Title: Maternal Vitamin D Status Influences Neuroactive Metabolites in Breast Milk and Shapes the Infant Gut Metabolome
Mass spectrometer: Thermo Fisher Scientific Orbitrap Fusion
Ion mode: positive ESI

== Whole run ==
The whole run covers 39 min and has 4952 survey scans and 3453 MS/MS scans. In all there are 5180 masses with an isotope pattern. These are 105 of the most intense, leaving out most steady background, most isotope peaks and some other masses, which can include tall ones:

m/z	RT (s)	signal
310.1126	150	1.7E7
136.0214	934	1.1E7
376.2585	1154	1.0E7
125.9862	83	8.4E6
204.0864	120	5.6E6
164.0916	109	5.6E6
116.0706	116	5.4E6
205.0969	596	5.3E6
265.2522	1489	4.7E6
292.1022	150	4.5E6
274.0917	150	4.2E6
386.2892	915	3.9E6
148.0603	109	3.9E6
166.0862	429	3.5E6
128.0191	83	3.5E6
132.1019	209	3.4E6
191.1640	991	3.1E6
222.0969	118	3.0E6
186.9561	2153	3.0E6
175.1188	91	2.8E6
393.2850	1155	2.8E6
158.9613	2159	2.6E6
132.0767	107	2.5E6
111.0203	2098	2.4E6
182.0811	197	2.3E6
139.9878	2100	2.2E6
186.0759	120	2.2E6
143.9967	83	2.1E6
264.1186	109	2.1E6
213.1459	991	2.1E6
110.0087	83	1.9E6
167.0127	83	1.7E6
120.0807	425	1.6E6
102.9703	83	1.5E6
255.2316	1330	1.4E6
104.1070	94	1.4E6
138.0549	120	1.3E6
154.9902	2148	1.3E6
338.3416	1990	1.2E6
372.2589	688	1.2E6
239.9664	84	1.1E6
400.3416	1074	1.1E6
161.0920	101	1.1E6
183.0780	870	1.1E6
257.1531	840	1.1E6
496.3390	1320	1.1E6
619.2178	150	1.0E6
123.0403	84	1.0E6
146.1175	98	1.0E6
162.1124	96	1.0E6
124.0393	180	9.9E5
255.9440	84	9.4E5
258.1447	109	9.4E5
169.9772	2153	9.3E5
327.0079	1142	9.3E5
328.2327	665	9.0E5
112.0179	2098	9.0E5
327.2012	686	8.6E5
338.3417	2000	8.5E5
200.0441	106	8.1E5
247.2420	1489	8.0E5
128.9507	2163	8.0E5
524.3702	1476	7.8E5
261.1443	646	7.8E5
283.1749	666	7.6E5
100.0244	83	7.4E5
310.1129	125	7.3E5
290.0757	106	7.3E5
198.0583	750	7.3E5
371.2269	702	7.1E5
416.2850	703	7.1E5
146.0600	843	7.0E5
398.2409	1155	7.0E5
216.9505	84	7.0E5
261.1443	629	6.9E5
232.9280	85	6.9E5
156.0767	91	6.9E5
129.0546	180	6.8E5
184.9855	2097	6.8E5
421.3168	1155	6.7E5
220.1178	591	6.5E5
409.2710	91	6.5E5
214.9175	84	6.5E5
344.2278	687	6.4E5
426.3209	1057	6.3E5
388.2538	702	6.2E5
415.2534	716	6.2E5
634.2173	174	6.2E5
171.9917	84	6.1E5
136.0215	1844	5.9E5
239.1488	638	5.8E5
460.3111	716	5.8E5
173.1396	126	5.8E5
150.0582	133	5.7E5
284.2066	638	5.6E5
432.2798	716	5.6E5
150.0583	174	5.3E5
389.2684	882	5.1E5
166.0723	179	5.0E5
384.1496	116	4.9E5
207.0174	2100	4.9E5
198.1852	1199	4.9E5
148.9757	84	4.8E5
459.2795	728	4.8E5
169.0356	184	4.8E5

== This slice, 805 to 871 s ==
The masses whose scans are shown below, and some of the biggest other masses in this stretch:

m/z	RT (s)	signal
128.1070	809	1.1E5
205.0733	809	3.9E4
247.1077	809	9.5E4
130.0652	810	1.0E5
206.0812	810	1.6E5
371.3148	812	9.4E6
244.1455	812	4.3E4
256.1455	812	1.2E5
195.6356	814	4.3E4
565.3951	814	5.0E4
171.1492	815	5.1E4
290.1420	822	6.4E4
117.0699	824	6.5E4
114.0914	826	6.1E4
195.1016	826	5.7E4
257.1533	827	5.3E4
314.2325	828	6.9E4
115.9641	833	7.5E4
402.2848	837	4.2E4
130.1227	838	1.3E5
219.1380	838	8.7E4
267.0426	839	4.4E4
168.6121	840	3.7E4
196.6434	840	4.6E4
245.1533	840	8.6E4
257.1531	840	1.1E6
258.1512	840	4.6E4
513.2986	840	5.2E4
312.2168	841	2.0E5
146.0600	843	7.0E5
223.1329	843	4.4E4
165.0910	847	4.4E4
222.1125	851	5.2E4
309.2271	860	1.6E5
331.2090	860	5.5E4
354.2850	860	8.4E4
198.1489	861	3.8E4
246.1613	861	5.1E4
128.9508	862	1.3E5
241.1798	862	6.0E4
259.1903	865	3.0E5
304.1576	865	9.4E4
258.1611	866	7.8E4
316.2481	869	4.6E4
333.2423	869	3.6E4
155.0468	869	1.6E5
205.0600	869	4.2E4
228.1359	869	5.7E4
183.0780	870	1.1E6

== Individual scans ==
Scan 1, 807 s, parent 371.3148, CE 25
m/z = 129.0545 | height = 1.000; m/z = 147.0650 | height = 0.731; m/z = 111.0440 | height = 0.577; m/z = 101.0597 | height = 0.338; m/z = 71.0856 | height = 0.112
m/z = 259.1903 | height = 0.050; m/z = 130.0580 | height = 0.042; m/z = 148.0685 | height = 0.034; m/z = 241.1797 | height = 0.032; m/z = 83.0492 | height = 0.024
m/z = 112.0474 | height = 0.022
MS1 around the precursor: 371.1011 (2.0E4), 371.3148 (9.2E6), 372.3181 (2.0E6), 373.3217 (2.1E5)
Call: [M+H]+ of Di(2-ethylhexyl) adipate (C22H42O4); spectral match. C(CCC)C(CC)COC(=O)CCCCC(=O)OCC(CC)CCCC.
Peaks:
- 259.1903 = C14H27O4+ (loss of C8H16)
- 241.1797 = C14H25O3+ (loss of C8H18O)
- 147.0650 = C6H11O4+
- 129.0545 = C6H9O3+
- 111.0440 = C6H7O2+
- 101.0597 = C5H9O2+
- 83.0492 = C5H7O+
- 71.0856 = C5H11+

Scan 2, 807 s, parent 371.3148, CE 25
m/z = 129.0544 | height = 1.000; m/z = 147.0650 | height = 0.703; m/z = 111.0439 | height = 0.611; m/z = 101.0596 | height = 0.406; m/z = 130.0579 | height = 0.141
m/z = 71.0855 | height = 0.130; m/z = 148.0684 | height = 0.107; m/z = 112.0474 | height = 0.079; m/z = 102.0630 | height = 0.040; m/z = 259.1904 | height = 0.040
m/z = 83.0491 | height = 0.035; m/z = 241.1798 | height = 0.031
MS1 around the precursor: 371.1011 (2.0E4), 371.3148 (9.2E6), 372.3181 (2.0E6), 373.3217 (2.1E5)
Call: Neutral formula C22H42O4 ([M+H]+); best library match Di(2-ethylhexyl) adipate, SMILES CCCCC(CC)COC(=O)CCCCC(=O)OCC(CC)CCCC.
Peaks:
- 259.1904 = C14H27O4+ (loss of C8H16)
- 241.1798 = C14H25O3+ (loss of C8H18O)
- 147.0650 = C6H11O4+
- 129.0544 = C6H9O3+
- 111.0439 = C6H7O2+
- 101.0596 = C5H9O2+
- 83.0491 = C5H7O+
- 71.0855 = C5H11+

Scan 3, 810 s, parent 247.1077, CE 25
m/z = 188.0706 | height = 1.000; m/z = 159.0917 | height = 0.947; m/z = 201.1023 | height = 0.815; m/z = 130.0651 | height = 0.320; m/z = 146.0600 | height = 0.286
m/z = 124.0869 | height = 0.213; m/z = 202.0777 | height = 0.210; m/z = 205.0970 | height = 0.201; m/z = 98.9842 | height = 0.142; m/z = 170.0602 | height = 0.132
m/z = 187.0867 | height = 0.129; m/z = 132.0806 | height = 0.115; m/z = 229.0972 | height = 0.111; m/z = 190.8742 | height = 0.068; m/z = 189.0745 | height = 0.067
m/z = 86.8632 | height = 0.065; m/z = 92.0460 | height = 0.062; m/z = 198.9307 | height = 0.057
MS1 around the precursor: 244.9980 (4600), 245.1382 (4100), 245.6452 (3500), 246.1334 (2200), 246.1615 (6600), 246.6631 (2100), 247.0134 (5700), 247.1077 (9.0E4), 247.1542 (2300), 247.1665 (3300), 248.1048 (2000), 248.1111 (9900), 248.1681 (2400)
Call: C13H14N2O3, seen as [M+H]+. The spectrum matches N-Acetyltryptophan, CC(O)=NC(Cc1c[nH]c2ccccc12)C(=O)O (MSI level 2).
Peaks:
- 229.0972 = C13H13N2O2+ (loss of H2O)
- 205.0970 = C11H13N2O2+ (loss of C2H2O)
- 201.1023 = C12H13N2O+ (loss of CH2O2)
- 188.0706 = C11H10NO2+ (loss of C2H5NO)
- 187.0867 = C11H11N2O+ (loss of C2H4O2)
- 170.0602 = C11H8NO+ (loss of C2H7NO2)
- 159.0917 = C10H11N2+ tryptophan immonium
- 146.0600 = C9H8NO+ (loss of C4H7NO2)
- 132.0806 = C9H10N+ (loss of C4H5NO3)
- 130.0651 = C9H8N+ indolylmethyl (quinolinium)

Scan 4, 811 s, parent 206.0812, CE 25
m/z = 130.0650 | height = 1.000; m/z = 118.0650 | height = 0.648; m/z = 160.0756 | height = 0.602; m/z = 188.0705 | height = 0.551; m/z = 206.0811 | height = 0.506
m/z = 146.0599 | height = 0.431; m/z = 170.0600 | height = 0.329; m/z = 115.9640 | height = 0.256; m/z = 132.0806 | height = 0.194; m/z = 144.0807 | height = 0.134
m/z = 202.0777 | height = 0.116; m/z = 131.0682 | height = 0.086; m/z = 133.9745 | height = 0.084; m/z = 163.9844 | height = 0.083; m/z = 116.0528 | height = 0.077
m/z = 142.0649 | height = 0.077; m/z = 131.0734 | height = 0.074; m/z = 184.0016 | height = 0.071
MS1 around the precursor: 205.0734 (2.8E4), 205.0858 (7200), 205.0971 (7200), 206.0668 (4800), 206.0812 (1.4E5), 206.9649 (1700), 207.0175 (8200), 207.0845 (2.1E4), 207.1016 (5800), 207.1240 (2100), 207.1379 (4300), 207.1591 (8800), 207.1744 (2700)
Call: Putatively Indolelactic acid (C11H11NO3, [M+H]+): c12ccccc1[nH]cc2CC(O)C(=O)O.
Peaks:
- 206.0811 = C11H12NO3+ (precursor)
- 188.0705 = C11H10NO2+ (loss of H2O)
- 170.0600 = C11H8NO+ (loss of 2 H2O)
- 160.0756 = C10H10NO+ (loss of CH2O2)
- 146.0599 = C9H8NO+ (loss of C2H4O2)
- 144.0807 = C10H10N+ (loss of CH2O3)
- 142.0649 = C10H8N+ (loss of CH2O2 + H2O)
- 132.0806 = C9H10N+ (loss of C2H2O3)
- 130.0650 = C9H8N+ indolylmethyl (quinolinium)
- 118.0650 = C8H8N+ (loss of C3H4O3)

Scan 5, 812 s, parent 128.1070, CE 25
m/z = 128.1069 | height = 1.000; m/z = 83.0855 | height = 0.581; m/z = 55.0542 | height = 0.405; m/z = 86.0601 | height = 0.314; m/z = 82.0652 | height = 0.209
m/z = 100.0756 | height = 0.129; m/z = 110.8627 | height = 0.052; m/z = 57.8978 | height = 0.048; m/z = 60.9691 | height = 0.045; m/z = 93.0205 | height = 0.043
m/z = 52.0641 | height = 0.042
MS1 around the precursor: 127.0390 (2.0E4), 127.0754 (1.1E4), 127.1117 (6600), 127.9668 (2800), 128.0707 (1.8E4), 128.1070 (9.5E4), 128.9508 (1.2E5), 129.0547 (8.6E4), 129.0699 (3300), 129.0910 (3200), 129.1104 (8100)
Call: The ion is C7H14NO+. Estimated probability 1.00.
Peaks:
- 128.1069 = C7H14NO+ (precursor)
- 100.0756 = C5H10NO+ (loss of C2H4)
- 86.0601 = C4H8NO+ (loss of C3H6)
- 83.0855 = C6H11+ (loss of CH3NO)
- 82.0652 = C5H8N+ (loss of C2H6O)
- 55.0542 = C4H7+ (loss of C3H7NO)
Candidates for C7H13NO [M+H]+, with the chance of each:
- N-Cyclohexylformamide, O=CNC1CCCCC1: 41%
- not listed: 59%

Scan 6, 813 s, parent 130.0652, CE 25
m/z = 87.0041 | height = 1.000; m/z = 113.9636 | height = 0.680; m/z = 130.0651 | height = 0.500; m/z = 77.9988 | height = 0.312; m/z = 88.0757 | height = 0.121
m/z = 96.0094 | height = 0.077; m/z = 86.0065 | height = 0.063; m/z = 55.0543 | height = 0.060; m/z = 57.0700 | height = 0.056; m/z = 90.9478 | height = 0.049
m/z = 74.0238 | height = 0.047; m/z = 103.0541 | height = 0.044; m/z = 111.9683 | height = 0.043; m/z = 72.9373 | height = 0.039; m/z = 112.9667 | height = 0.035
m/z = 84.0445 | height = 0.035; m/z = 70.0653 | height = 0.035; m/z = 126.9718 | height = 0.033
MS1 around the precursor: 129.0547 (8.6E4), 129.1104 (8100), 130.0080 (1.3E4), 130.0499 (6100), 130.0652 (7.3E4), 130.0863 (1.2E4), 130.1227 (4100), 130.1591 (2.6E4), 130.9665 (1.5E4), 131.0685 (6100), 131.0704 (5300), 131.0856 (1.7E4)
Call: Comes out with scan 3, which has this ion among its fragments, so it may be a piece broken off in the ion source. From this scan alone: Tentative composition C9H8N+. May be an in-source fragment. Much of the strong signal is not assigned to this ion.

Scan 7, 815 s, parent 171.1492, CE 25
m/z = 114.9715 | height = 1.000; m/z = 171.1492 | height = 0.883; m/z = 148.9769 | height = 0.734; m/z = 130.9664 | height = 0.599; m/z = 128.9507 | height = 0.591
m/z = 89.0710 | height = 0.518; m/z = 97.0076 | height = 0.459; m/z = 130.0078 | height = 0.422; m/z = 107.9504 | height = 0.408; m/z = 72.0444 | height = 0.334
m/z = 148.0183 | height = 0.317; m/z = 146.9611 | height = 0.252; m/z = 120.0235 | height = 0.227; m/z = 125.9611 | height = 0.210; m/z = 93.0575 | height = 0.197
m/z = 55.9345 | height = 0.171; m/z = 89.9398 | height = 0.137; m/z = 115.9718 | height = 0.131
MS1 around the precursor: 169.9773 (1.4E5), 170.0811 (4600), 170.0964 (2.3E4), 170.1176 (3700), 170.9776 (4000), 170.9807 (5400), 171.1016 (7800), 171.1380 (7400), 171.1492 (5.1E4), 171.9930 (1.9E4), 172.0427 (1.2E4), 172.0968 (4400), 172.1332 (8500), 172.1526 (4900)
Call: Tentative composition C9H19N2O+. Much of the strong signal is not assigned to this ion.

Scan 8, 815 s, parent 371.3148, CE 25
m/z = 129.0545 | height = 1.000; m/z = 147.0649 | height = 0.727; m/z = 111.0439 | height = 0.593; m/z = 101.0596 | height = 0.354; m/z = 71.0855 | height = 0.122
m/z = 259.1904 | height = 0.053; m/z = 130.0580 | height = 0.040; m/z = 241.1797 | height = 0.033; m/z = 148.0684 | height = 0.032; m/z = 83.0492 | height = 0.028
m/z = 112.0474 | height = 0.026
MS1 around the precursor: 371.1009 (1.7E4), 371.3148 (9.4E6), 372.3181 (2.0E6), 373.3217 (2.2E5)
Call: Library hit: Di(2-ethylhexyl) adipate; C22H42O4; [M+H]+; CCCCC(CC)COC(=O)CCCCC(=O)OCC(CC)CCCC.
Peaks:
- 259.1904 = C14H27O4+ (loss of C8H16)
- 241.1797 = C14H25O3+ (loss of C8H18O)
- 147.0649 = C6H11O4+
- 129.0545 = C6H9O3+
- 111.0439 = C6H7O2+
- 101.0596 = C5H9O2+
- 83.0492 = C5H7O+
- 71.0855 = C5H11+

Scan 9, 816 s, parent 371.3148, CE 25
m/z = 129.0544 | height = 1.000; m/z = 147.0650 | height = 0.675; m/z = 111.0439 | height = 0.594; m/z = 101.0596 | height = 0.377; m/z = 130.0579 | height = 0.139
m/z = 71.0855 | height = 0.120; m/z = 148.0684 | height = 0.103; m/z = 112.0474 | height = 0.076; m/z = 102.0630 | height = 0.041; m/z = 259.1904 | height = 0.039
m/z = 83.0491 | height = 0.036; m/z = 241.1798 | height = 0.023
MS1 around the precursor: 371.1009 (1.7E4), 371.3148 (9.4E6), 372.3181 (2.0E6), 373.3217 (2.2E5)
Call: Level 2: Di(2-ethylhexyl) adipate | C22H42O4 | [M+H]+ | CCCCC(CC)COC(=O)CCCCC(=O)OCC(CC)CCCC.
Peaks:
- 259.1904 = C14H27O4+ (loss of C8H16)
- 241.1798 = C14H25O3+ (loss of C8H18O)
- 147.0650 = C6H11O4+
- 129.0544 = C6H9O3+
- 111.0439 = C6H7O2+
- 101.0596 = C5H9O2+
- 83.0491 = C5H7O+
- 71.0855 = C5H11+

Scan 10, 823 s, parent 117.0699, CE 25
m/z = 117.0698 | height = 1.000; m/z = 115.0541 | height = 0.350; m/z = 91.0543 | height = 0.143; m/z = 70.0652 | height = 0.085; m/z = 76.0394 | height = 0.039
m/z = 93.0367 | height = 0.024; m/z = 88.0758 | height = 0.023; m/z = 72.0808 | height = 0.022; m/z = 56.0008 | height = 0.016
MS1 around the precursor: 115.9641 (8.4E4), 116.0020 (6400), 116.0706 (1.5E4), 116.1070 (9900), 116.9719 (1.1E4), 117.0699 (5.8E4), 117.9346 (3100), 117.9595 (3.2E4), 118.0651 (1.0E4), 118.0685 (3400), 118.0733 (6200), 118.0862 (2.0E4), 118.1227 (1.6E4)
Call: Low-mass fragments fit 115.0541 C9H7+, 91.0543 C7H7+. Possible markers: 91.0543 (benzyl or tropylium).

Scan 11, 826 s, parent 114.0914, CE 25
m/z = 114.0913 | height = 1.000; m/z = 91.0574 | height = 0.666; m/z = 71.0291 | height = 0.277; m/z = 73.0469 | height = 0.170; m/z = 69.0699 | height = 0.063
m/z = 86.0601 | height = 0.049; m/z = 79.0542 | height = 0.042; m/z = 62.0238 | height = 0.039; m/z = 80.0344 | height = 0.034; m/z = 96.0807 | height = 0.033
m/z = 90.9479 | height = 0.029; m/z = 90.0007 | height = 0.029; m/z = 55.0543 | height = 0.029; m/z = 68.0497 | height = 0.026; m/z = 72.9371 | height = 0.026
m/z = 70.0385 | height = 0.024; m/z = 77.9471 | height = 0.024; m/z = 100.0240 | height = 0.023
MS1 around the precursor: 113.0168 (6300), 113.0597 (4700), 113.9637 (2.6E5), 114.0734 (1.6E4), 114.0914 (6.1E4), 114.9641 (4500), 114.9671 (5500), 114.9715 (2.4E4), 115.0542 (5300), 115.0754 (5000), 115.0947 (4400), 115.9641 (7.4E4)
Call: Tentative composition C6H12NO+. The call may need more than this one scan. The spectrum may be mixed.

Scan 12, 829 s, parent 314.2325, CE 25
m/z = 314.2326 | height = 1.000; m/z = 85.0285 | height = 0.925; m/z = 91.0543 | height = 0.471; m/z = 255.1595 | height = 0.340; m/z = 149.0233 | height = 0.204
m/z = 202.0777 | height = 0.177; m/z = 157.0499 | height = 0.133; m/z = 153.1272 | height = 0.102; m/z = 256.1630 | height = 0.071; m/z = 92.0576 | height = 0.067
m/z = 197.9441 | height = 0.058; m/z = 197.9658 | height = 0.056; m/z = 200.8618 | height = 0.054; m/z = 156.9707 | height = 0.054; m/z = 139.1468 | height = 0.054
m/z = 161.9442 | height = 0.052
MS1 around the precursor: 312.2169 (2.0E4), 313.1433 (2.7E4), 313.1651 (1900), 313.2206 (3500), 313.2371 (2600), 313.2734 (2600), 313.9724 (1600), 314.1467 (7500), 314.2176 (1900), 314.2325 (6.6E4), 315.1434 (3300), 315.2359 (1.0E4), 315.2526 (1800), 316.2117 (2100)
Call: The ion is C17H32NO4+. Estimated probability 0.98.
Peaks:
- 314.2326 = C17H32NO4+ (precursor)
- 255.1595 = C14H23O4+ (loss of C3H9N)
- 157.0499 = C7H9O4+ (loss of C10H23N)
- 153.1272 = C10H17O+ (loss of C7H15NO3)
- 91.0543 = C7H7+
- 85.0285 = C4H5O2+

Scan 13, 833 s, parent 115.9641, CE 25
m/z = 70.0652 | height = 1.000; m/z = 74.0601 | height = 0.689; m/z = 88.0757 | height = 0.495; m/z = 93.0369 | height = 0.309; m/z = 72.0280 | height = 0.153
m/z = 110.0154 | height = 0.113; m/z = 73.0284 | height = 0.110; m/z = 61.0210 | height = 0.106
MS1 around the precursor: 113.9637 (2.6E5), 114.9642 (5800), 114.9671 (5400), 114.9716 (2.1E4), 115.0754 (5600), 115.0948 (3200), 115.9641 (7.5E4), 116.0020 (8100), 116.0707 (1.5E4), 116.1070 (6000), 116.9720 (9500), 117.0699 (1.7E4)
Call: No annotation.

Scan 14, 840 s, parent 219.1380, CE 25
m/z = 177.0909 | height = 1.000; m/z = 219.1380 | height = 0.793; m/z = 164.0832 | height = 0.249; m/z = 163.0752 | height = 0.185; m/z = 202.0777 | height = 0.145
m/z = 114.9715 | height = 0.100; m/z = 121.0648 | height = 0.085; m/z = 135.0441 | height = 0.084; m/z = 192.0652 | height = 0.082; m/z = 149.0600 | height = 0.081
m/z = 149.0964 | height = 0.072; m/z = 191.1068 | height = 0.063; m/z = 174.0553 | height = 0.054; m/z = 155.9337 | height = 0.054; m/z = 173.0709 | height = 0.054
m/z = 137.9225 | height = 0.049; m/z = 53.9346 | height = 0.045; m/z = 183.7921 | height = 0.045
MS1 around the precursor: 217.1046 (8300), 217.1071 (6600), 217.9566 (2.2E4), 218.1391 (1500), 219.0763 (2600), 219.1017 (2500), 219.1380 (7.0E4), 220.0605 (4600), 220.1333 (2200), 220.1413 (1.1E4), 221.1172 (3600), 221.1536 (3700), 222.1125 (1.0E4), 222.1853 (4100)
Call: The ion is C14H19O2+. Estimated probability 0.99.
Peaks:
- 219.1380 = C14H19O2+ (precursor)
- 191.1068 = C12H15O2+ (loss of C2H4)
- 177.0909 = C11H13O2+ (loss of C3H6)
- 164.0832 = C10H12O2+•
- 163.0752 = C10H11O2+ (loss of C4H8)
- 149.0964 = C10H13O+ (loss of C4H6O)
- 149.0600 = C9H9O2+ (loss of C5H10)
- 135.0441 = C8H7O2+ (loss of C6H12)
- 121.0648 = C8H9O+ (loss of C6H10O)
Candidates for C14H18O2 [M+H]+, with the chance of each:
- 2,2,7,7-tetramethyl-3,6-dihydrofuro[3,2-g][1]benzofuran, CC1(C)Cc2ccc3c(c2O1)OC(C)(C)C3: 23%
- 2,2-dimethyl-7-(2-methylprop-2-enoxy)-3H-1-benzofuran, C=C(C)COc1cccc2c1OC(C)(C)C2: 17%
- not listed: 60%

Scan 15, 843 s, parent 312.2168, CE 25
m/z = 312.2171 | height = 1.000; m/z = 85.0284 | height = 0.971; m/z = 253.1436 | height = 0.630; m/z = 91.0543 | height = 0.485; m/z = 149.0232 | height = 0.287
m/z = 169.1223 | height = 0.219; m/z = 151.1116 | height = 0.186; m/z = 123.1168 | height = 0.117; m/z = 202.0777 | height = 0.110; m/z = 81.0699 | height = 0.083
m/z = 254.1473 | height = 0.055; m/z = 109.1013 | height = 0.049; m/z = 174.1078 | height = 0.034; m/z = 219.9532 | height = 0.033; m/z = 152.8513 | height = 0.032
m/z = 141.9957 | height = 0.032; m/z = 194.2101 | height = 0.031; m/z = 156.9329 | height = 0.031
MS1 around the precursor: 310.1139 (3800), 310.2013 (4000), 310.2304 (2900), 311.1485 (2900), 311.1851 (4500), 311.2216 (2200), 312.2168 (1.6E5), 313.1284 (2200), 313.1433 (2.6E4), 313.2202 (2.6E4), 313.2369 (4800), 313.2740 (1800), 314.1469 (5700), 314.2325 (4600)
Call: The ion is C17H30NO4+. Estimated probability 1.00. Likely class: Fatty Acyls.
Peaks:
- 312.2171 = C17H30NO4+ (precursor)
- 253.1436 = C14H21O4+ (loss of C3H9N)
- 169.1223 = C10H17O2+ (loss of C7H13NO2)
- 151.1116 = C10H15O+ (loss of C7H15NO3)
- 149.0232 = C8H5O3+
- 123.1168 = C9H15+ (loss of C8H15NO4)
- 109.1013 = C8H13+
- 91.0543 = C7H7+
- 85.0284 = C4H5O2+
- 81.0699 = C6H9+

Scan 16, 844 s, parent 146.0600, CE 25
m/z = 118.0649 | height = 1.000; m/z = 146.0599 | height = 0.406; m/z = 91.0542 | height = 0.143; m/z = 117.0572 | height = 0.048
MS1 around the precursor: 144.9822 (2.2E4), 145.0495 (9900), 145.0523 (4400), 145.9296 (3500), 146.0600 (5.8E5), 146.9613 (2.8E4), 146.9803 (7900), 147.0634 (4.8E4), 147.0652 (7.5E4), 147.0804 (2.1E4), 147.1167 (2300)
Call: The ion is C9H8NO+. Estimated probability 1.00.
Peaks:
- 146.0599 = C9H8NO+ (precursor)
- 118.0649 = C8H8N+ (loss of CO)
- 91.0542 = C7H7+ (loss of C2HNO)

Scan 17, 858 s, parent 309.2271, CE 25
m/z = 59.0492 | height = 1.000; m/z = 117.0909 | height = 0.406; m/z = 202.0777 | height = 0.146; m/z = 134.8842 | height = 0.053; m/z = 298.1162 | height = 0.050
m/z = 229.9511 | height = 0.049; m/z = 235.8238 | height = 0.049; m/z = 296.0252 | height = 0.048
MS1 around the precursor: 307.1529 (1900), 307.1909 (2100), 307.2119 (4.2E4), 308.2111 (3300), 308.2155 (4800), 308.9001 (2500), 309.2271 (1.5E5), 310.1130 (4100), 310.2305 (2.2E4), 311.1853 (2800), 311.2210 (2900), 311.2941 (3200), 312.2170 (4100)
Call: Ion C15H33O6+, likely [M+H]+ of C15H32O6; structure open. Estimated probability 0.98.
Peaks:
- 117.0909 = C6H13O2+ (loss of C9H20O4)
- 59.0492 = C3H7O+

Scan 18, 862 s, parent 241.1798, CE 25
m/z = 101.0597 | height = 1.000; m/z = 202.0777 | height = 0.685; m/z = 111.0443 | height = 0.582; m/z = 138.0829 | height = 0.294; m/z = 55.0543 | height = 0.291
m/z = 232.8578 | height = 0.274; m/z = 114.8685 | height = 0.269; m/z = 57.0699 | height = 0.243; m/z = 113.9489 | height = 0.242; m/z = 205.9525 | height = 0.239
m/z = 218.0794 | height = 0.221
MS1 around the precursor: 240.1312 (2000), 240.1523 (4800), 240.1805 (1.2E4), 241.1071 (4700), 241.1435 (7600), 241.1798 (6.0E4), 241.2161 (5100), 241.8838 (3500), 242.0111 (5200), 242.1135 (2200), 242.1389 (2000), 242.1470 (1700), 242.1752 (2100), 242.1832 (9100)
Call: Ion C14H25O3+, likely [M+H]+ of C14H24O3; structure open. Much of the strong signal is not assigned to this ion.

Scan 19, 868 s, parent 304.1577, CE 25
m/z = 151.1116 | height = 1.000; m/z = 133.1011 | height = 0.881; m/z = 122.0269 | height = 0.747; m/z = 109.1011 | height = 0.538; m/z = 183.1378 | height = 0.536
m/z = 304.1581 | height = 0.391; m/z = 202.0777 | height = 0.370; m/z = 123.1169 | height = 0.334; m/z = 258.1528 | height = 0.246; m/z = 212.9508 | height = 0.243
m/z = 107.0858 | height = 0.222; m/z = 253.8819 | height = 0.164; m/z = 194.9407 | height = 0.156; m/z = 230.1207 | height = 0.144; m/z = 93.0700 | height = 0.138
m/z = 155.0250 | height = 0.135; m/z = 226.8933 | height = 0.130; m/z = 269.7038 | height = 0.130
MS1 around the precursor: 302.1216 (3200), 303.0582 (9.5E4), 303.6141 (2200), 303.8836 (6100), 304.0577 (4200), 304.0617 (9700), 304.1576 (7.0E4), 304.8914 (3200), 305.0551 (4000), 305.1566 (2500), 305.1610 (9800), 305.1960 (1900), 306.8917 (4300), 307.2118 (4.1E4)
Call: Ion C14H26NO4S+, likely [M+H]+ of C14H25NO4S; structure open. Estimated probability 0.92.
Peaks:
- 304.1581 = C14H26NO4S+ (precursor)
- 258.1528 = C13H24NO2S+ (loss of CH2O2)
- 230.1207 = C11H20NO2S+ (loss of C3H6O2)
- 183.1378 = C11H19O2+ (loss of C3H7NO2S)
- 151.1116 = C10H15O+ (loss of C4H11NO3S)
- 133.1011 = C10H13+
- 123.1169 = C9H15+ (loss of C5H11NO4S)
- 122.0269 = C3H8NO2S+ (loss of C11H18O2)
- 109.1011 = C8H13+ (loss of C6H13NO4S)
- 107.0858 = C8H11+ (loss of C6H15NO4S)
- 93.0700 = C7H9+

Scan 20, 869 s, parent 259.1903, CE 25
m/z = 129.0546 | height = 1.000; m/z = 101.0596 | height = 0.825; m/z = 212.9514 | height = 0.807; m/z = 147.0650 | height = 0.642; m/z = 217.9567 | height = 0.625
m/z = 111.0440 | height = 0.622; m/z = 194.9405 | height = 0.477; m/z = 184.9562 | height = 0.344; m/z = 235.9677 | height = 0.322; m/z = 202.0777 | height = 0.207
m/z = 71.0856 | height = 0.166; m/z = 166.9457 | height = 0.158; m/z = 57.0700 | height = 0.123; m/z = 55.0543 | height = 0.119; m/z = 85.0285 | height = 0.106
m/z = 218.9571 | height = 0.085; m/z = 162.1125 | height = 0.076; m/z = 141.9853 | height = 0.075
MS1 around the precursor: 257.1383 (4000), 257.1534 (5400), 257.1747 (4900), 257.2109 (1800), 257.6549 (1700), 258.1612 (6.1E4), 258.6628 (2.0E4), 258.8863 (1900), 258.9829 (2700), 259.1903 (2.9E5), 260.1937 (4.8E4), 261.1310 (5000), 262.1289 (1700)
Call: Ion C14H27O4+, likely [M+H]+ of C14H26O4; structure open. Estimated probability 0.99.
Peaks:
- 147.0650 = C6H11O4+ (loss of C8H16)
- 129.0546 = C6H9O3+ (loss of C8H18O)
- 111.0440 = C6H7O2+
- 101.0596 = C5H9O2+ (loss of C9H18O2)
- 85.0285 = C4H5O2+ (loss of C10H22O2)
- 71.0856 = C5H11+ (loss of C9H16O4)
- 57.0700 = C4H9+
- 55.0543 = C4H7+
Candidates for C14H26O4 [M+H]+, with the chance of each:
- Mono(2-ethylhexyl) adipate, CCCCC(CC)COC(=O)CCCCC(=O)O: 12%
- Diisobutyl adipate, CC(C)COC(=O)CCCCC(=O)OCC(C)C: 6%
- dibutyladipate, CCCCOC(=O)CCCCC(=O)OCCCC: 4%
- not listed: 78%

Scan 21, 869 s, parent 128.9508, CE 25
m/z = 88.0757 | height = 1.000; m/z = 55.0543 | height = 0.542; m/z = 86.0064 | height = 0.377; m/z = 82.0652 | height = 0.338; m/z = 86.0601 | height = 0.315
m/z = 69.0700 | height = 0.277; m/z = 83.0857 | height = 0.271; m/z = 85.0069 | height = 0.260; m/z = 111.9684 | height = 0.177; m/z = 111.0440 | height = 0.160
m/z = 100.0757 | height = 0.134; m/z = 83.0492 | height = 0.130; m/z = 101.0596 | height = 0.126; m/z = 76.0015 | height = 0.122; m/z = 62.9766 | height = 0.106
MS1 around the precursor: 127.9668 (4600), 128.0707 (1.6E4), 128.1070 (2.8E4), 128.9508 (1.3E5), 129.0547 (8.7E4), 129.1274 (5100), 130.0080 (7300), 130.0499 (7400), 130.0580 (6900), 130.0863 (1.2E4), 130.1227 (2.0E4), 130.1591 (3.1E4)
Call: No confident match or formula.

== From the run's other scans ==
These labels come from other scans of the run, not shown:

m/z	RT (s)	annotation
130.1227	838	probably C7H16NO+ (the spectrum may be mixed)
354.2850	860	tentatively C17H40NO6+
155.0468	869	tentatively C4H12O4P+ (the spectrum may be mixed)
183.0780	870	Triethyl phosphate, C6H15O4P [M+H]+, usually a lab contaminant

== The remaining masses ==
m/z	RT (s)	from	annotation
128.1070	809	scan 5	C7H14NO+
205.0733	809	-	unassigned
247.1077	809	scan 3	putatively N-Acetyltryptophan, C13H14N2O3 [M+H]+
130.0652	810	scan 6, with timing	C9H8N+, probably an in-source fragment of the molecule that gives 206.0812 (putatively Indolelactic acid)
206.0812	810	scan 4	putatively Indolelactic acid, C11H11NO3 [M+H]+
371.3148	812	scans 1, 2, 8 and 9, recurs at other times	putatively Di(2-ethylhexyl) adipate, C22H42O4 [M+H]+, usually a lab contaminant (perhaps background, or a peak's tail)
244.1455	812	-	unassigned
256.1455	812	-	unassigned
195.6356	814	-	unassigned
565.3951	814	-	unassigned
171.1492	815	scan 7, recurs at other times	tentatively C9H19N2O+ (the spectrum may be mixed) (perhaps background, or a peak's tail)
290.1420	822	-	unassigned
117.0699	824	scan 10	unassigned
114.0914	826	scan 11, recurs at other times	tentatively C6H12NO+ (the spectrum may be mixed) (perhaps background, or a peak's tail)
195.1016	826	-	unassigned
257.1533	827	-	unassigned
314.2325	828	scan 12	C17H32NO4+
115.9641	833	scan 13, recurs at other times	unassigned (perhaps background, or a peak's tail)
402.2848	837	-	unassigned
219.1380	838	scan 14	C14H19O2+
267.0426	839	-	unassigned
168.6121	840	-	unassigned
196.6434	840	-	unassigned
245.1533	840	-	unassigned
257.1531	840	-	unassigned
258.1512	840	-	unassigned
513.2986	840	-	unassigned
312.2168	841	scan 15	C17H30NO4+
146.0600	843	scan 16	C9H8NO+
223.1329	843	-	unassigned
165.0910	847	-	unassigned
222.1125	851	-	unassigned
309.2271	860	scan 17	probably C15H32O6 [M+H]+
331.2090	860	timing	probably [M+Na]+ of the molecule that gives 309.2271 (C15H32O6)
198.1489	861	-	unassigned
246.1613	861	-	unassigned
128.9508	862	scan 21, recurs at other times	unassigned (perhaps background, or a peak's tail)
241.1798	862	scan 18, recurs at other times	probably C14H24O3 [M+H]+ (the spectrum may be mixed) (perhaps background, or a peak's tail)
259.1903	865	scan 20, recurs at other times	probably C14H26O4 [M+H]+ (perhaps background, or a peak's tail)
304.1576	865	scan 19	probably C14H25NO4S [M+H]+
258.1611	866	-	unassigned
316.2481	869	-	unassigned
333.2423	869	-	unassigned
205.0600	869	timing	probably [M+Na]+ of the molecule that gives 183.0780 (Triethyl phosphate), usually a lab contaminant
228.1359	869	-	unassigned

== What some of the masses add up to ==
- At 810 s, 2 masses probably come from one molecule, putatively Indolelactic acid (C11H11NO3): 206.0812 [M+H]+ and 130.0652 fragment.
- At 860 s, 2 masses probably come from one molecule, C15H32O6: 309.2271 [M+H]+ and 331.2090 [M+Na]+.
- At 870 s, 2 masses probably come from one molecule, Triethyl phosphate (C6H15O4P), usually a lab contaminant: 183.0780 [M+H]+ and 205.0600 [M+Na]+.